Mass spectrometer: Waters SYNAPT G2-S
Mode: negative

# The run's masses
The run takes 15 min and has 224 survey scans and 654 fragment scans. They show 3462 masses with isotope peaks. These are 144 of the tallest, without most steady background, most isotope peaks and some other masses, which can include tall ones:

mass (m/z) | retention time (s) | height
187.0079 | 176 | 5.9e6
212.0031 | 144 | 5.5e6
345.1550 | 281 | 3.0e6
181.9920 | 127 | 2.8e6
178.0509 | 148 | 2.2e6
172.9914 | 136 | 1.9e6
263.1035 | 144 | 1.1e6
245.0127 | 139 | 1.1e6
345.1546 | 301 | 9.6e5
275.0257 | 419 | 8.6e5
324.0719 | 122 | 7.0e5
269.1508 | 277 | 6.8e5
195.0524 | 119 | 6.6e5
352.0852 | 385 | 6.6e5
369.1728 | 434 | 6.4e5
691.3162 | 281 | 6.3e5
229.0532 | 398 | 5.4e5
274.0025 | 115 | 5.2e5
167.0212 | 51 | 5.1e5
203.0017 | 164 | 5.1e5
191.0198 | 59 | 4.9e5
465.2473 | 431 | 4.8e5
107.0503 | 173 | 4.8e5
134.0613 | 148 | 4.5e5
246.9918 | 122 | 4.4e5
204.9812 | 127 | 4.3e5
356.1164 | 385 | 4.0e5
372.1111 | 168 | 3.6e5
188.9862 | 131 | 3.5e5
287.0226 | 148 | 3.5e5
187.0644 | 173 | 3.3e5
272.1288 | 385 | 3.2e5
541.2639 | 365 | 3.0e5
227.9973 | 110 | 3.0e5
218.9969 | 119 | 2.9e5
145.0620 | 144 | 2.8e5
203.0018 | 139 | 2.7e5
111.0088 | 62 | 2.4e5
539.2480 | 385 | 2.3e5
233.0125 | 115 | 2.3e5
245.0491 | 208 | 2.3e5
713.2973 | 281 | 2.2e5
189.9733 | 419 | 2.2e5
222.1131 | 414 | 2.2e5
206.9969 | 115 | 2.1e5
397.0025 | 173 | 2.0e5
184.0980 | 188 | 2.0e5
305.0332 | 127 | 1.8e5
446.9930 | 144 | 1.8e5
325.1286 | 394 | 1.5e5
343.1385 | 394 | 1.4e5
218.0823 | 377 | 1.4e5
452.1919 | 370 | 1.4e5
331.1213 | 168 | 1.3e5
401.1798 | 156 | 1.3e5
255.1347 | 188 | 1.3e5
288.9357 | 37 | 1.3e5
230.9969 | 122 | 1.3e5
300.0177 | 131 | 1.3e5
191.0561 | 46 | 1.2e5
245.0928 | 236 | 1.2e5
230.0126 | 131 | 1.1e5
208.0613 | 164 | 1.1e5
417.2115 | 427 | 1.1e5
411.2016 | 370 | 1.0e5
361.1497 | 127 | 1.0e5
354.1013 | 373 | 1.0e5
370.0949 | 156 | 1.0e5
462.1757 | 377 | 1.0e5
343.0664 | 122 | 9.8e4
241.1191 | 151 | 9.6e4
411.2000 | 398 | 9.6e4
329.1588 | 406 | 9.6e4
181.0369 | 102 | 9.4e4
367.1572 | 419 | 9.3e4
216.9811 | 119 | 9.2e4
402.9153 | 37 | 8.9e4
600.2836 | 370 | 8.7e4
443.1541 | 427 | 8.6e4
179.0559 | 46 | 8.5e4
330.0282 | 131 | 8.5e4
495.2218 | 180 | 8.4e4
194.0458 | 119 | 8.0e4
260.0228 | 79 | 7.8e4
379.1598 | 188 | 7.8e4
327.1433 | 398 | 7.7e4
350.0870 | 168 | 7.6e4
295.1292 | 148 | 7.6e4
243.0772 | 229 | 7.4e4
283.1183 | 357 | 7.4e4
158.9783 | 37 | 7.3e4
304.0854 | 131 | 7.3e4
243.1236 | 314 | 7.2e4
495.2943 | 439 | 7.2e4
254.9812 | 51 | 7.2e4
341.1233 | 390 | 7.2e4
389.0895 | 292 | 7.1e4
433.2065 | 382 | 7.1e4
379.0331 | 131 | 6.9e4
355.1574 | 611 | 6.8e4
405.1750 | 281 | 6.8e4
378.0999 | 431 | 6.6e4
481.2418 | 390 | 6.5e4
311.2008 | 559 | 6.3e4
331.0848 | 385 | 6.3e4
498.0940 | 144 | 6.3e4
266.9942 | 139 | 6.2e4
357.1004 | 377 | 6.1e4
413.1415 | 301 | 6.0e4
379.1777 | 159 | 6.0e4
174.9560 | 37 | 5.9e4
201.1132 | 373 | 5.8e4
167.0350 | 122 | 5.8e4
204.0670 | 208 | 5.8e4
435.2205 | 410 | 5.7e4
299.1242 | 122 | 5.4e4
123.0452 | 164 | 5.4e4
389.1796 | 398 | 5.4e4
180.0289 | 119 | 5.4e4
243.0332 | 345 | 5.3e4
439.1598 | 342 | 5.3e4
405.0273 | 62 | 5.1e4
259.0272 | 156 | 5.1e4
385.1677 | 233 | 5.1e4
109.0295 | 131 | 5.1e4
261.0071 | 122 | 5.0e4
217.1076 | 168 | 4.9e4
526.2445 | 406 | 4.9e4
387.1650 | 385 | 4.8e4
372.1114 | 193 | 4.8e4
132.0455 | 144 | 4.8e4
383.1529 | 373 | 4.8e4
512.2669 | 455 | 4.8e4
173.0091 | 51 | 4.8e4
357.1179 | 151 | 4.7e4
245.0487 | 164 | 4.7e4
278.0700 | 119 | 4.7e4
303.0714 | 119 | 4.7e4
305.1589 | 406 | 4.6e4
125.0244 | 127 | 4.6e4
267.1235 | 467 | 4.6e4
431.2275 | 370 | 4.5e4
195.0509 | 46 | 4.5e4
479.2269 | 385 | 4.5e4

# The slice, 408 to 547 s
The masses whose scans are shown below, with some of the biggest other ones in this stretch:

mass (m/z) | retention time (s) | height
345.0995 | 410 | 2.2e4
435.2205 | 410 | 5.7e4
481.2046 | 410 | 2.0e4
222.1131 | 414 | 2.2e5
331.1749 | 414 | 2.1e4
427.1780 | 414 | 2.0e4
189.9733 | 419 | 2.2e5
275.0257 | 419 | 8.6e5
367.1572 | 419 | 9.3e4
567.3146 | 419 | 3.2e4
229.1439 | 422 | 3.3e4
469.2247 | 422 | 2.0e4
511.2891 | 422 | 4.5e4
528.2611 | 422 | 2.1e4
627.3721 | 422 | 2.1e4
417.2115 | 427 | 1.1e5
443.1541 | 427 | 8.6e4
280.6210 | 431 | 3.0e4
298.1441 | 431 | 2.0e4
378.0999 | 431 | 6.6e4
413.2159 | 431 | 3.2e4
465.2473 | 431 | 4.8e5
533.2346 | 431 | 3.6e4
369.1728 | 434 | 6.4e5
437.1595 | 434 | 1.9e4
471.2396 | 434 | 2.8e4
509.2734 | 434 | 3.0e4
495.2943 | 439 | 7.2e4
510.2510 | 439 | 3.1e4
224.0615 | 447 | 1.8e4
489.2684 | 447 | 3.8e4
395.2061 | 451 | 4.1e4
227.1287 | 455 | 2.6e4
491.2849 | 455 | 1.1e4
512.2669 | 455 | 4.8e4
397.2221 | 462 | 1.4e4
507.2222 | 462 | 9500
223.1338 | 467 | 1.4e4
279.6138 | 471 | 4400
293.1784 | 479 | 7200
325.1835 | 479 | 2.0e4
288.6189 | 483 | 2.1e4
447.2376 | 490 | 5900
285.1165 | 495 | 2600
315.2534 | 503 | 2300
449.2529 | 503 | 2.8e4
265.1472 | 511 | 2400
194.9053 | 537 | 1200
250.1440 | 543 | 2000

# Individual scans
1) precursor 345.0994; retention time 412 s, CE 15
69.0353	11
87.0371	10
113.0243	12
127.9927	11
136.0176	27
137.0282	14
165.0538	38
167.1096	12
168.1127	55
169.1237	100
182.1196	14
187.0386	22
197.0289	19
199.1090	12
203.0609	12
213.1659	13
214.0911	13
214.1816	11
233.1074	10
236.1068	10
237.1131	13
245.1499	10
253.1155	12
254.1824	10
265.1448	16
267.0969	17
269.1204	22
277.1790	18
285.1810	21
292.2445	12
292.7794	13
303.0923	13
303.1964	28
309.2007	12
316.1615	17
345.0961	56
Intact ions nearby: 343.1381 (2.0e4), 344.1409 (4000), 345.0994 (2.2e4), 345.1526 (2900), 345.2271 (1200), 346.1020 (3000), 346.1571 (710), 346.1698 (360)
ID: Mass differences fit SO3 to 265.1448. Formula: undetermined. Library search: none.

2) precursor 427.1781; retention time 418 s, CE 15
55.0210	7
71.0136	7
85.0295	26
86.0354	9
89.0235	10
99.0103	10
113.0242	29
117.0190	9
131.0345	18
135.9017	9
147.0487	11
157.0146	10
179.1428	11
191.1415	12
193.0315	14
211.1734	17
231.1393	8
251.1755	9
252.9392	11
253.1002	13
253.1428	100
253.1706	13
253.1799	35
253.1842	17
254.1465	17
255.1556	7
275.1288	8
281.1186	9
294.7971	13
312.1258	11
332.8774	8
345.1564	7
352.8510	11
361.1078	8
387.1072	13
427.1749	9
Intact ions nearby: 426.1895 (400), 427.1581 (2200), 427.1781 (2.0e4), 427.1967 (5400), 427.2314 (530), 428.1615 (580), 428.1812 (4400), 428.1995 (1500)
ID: Tentatively dehydroepiandrosterone sulfate, CC12CCC3C(CC=C4CC(OS(=O)(=O)O)CCC43C)C1CCC2=O (C19H28O5S, [M+CH3COO]-). This ion alone may not settle the call. Estimated probability 0.59.
Fragment ions:
- m/z 345.1564 C20H25O3S-
- m/z 281.1186 C18H17O3-
- m/z 275.1288 C16H19O4-
- m/z 253.1799 C15H25O3-
- m/z 253.1428 C14H21O4-
- m/z 231.1393 C15H19O2-
- m/z 193.0315 C10H9O2S-
- m/z 179.1428 C12H19O-
- m/z 157.0146 C6H5O5-
- m/z 147.0487 C6H11O2S-
- m/z 131.0345 C5H7O4-
- m/z 117.0190 C4H5O4-
- m/z 113.0242 C5H5O3-
- m/z 89.0235 C3H5O3-
- m/z 85.0295 C4H5O2-
- m/z 71.0136 C3H3O2-

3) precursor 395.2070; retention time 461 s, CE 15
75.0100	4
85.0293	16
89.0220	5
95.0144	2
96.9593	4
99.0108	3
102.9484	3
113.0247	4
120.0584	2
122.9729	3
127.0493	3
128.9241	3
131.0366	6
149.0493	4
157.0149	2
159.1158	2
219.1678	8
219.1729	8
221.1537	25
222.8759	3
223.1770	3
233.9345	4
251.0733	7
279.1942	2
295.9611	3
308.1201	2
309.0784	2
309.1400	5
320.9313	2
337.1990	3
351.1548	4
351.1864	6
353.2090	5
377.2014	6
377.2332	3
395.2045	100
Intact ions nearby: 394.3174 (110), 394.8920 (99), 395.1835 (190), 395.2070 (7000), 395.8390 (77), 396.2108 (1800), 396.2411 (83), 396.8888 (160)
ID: Ion formula probably C21H31O7-.

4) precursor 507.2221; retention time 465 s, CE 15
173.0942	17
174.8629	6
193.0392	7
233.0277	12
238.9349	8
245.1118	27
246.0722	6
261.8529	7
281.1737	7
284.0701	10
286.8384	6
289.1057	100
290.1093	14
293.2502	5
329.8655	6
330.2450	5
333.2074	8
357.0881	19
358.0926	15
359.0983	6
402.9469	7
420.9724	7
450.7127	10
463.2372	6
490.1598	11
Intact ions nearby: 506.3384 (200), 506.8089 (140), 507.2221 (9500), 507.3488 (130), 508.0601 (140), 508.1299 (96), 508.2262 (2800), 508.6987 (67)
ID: Ion formula probably C26H35O10-. A better scan would help confirm this.

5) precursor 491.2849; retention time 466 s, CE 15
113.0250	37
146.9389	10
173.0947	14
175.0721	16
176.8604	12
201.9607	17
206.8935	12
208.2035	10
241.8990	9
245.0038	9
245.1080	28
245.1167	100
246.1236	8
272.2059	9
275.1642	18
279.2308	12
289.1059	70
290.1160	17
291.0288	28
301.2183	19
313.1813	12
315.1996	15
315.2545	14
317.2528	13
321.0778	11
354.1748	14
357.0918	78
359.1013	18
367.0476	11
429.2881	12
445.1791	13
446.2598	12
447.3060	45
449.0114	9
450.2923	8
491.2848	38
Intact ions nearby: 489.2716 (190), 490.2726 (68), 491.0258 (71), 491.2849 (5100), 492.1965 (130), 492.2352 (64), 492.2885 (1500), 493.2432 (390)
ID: Mass differences fit C6H8O6 to 315.2545. Formula: undetermined. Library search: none.

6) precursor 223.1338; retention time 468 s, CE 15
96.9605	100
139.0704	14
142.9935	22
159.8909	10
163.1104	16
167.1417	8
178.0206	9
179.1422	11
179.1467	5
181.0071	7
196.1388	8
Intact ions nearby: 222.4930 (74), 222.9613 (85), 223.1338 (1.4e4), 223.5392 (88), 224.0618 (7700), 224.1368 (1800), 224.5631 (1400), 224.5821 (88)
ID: Ion formula C13H19O3-; adduct and structure open. A better scan would help confirm this. Much of the strong signal is not assigned to this ion.

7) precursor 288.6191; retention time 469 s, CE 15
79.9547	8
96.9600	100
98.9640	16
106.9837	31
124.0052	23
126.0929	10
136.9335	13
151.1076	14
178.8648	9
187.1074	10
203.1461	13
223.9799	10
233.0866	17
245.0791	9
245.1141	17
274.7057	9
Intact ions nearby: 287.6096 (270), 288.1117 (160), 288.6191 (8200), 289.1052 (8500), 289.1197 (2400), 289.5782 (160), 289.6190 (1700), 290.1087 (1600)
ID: Reads as inorganic or metal-containing ion. A better scan would help confirm this. Estimated probability 0.78. The spectrum may be mixed.

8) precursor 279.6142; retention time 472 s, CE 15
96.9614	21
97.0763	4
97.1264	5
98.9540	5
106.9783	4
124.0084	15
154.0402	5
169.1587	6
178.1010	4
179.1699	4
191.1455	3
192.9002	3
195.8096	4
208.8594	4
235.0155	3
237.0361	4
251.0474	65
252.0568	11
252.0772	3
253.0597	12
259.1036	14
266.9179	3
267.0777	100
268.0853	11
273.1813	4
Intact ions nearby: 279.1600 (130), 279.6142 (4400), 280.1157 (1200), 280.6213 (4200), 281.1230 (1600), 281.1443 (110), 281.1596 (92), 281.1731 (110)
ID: Reads as multiply charged ion. This ion alone may not settle the call. Estimated probability 0.90.

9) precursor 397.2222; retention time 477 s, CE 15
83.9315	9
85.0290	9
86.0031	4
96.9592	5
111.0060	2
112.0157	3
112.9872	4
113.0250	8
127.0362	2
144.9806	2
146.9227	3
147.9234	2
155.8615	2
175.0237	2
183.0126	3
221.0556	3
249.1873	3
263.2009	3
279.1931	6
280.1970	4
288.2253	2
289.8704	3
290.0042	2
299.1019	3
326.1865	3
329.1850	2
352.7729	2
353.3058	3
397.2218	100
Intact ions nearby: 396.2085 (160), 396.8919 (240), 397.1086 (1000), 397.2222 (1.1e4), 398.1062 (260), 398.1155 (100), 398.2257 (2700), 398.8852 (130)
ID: Ion formula probably C21H33O7-.

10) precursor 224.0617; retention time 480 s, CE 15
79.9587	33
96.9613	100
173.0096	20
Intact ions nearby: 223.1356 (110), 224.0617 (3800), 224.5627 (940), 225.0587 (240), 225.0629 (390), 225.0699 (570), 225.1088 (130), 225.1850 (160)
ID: Ion formula probably C7H14NO5S-. A better scan would help confirm this. Estimated probability 0.72.
Fragment ions:
- m/z 96.9613 HO4S-

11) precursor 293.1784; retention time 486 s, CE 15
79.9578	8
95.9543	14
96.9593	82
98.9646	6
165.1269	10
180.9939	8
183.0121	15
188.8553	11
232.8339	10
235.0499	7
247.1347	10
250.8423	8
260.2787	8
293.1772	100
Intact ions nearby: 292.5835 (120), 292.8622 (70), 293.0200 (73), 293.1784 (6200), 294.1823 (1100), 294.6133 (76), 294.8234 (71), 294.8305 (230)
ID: C14H29O4S-; most likely C14H30O4S as [M-H]-. No structure assigned. Estimated probability 0.92. Likely class: Organic sulfuric acids and derivatives.
Fragment ions:
- m/z 293.1772 C14H29O4S- (precursor)
- m/z 96.9593 HO4S-
Ranked candidates for C14H30O4S [M-H]-:
- 0.30 Myristyl sulfate, CCCCCCCCCCCCCCOS(=O)(=O)O
- 0.10 sodium-tetradecyl-sulfate, CCCCC(CC)CCC(CC(C)C)OS(=O)(=O)O
- 0.03 2-hexyloctyl hydrogen sulfate, CCCCCCC(CCCCCC)COS(=O)(=O)O
- 0.57 none of these

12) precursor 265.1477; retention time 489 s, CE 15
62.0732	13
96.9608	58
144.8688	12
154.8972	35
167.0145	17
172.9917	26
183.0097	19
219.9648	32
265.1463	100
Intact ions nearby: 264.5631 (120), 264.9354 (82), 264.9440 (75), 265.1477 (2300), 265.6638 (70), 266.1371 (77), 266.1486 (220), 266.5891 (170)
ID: Ion formula probably C12H25O4S-.

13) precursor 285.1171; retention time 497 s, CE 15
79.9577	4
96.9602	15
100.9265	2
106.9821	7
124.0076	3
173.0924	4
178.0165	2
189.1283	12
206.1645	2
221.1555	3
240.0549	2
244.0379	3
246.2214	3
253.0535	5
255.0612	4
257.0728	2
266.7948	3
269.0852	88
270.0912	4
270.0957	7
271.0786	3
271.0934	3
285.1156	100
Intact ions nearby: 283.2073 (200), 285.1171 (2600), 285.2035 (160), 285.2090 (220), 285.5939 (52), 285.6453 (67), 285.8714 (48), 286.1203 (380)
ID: Ion formula probably C14H21O4S-. Estimated probability 0.65. Likely class: Benzene and substituted derivatives.
Fragment ions:
- m/z 285.1156 C14H21O4S- (precursor)
- m/z 269.0852 C13H17O4S- (CH4 lost)
- m/z 189.1283 C13H17O- (CH4O3S lost)
- m/z 106.9821 C2H3O3S-
- m/z 96.9602 HO4S-
Ranked candidates for C14H22O4S [M-H]-:
- 0.38 3,5-ditert-butyl-4-hydroxybenzenesulfonic acid, CC(C)(C)c1cc(S(=O)(=O)O)cc(C(C)(C)C)c1O
- 0.10 2,4-ditert-butyl-6-hydroxybenzenesulfonic acid, CC(C)(C)c1cc(O)c(S(=O)(=O)O)c(C(C)(C)C)c1
- 0.06 3,5-ditert-butyl-2-hydroxybenzenesulfonic acid, CC(C)(C)c1cc(C(C)(C)C)c(O)c(S(=O)(=O)O)c1
- 0.46 none of these

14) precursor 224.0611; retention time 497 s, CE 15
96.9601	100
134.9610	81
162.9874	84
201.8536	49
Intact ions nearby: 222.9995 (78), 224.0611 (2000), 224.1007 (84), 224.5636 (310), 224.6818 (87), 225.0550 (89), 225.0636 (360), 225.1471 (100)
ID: Reads as inorganic or metal-containing ion. A better scan would help confirm this. Estimated probability 0.78.

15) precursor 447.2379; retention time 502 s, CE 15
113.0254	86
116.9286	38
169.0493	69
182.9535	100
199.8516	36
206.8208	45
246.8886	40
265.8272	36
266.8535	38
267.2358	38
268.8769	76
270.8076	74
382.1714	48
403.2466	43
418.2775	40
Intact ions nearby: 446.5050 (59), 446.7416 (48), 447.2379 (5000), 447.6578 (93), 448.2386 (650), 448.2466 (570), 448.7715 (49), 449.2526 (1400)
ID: Ion formula probably C25H35O7-. A better scan would help confirm this. Much of the strong signal is not assigned to this ion.

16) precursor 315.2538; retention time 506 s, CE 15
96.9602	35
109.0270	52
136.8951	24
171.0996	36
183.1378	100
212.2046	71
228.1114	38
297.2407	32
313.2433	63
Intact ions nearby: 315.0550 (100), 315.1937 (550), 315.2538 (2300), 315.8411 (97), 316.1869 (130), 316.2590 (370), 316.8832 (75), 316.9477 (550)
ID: [M-H]- of C18H36O4; a weak lead is 9,10-Dihydroxystearic acid, CCCCCCCCC(O)C(O)CCCCCCCC(=O)O or something close to it. Much of the strong signal is not assigned to this ion.

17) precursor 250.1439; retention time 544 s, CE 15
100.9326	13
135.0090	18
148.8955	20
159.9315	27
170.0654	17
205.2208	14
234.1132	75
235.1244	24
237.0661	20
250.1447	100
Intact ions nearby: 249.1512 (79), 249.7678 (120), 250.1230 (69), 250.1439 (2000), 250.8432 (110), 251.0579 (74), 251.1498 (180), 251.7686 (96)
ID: Tentatively 2,6-Di-tert-butyl-4-nitrophenol, CC(C)(C)c1cc([N+](=O)[O-])cc(C(C)(C)C)c1O (C14H21NO3, [M-H]-).

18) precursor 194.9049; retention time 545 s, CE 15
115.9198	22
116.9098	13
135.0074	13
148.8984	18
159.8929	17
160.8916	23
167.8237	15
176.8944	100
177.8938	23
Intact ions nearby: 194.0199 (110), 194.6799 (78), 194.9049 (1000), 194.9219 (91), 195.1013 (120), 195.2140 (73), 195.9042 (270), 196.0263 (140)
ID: Reads as inorganic or metal-containing ion. Estimated probability 0.80. The spectrum may be mixed.

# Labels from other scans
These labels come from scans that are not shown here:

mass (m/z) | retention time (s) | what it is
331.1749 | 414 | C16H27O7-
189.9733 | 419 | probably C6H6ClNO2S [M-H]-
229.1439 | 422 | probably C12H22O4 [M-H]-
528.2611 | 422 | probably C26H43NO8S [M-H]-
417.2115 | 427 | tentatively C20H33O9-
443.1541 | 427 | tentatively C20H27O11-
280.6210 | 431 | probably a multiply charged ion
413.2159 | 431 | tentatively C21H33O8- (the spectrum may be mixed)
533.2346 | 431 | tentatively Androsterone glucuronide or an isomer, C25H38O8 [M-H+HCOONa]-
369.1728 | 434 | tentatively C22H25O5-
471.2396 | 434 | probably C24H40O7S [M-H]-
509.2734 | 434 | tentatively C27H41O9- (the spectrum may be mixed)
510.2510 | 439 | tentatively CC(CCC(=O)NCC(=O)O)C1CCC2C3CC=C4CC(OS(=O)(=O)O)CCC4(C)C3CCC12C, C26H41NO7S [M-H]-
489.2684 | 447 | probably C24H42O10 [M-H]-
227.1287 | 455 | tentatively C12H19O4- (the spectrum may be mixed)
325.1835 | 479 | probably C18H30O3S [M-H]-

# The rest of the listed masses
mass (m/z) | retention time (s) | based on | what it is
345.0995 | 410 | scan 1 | not assigned
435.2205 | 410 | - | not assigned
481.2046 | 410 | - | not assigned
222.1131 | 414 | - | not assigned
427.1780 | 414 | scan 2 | tentatively dehydroepiandrosterone sulfate, C19H28O5S [M+CH3COO]-
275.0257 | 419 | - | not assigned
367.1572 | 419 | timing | probably [M-H]- of the molecule that gives 427.1780 (tentatively dehydroepiandrosterone sulfate)
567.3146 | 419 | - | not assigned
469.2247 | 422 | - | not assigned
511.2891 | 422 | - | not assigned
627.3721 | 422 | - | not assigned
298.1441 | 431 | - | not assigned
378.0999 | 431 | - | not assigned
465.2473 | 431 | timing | probably [M-H]- of the molecule that gives 533.2346 (tentatively Androsterone glucuronide or an isomer)
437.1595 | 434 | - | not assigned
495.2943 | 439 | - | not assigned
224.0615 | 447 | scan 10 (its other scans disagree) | tentatively C7H14NO5S-
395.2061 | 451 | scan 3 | tentatively C21H31O7-
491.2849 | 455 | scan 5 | not assigned
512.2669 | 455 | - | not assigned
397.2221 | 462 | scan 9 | tentatively C21H33O7-
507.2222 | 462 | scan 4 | tentatively C26H35O10-
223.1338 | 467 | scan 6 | probably C13H19O3- (the spectrum may be mixed)
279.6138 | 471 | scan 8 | probably a multiply charged ion
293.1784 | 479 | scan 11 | probably C14H30O4S [M-H]-
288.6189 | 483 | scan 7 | probably an inorganic or metal-containing ion
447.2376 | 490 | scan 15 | tentatively C25H35O7- (the spectrum may be mixed)
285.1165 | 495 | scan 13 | tentatively C14H21O4S-
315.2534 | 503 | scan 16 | tentatively 9,10-Dihydroxystearic acid or an isomer, C18H36O4 [M-H]- (the spectrum may be mixed)
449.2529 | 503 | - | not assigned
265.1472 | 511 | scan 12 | tentatively C12H25O4S-
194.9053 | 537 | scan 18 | probably an inorganic or metal-containing ion
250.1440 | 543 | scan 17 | tentatively 2,6-Di-tert-butyl-4-nitrophenol, C14H21NO3 [M-H]-, usually a lab contaminant

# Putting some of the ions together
- At 414 s, 2 masses probably come from one molecule, tentatively dehydroepiandrosterone sulfate (C19H28O5S): 427.1780 [M+CH3COO]- and 367.1572 [M-H]-.
- At 431 s, 2 masses probably come from one molecule, tentatively Androsterone glucuronide or an isomer (C25H38O8): 533.2346 [M-H+HCOONa]- and 465.2473 [M-H]-.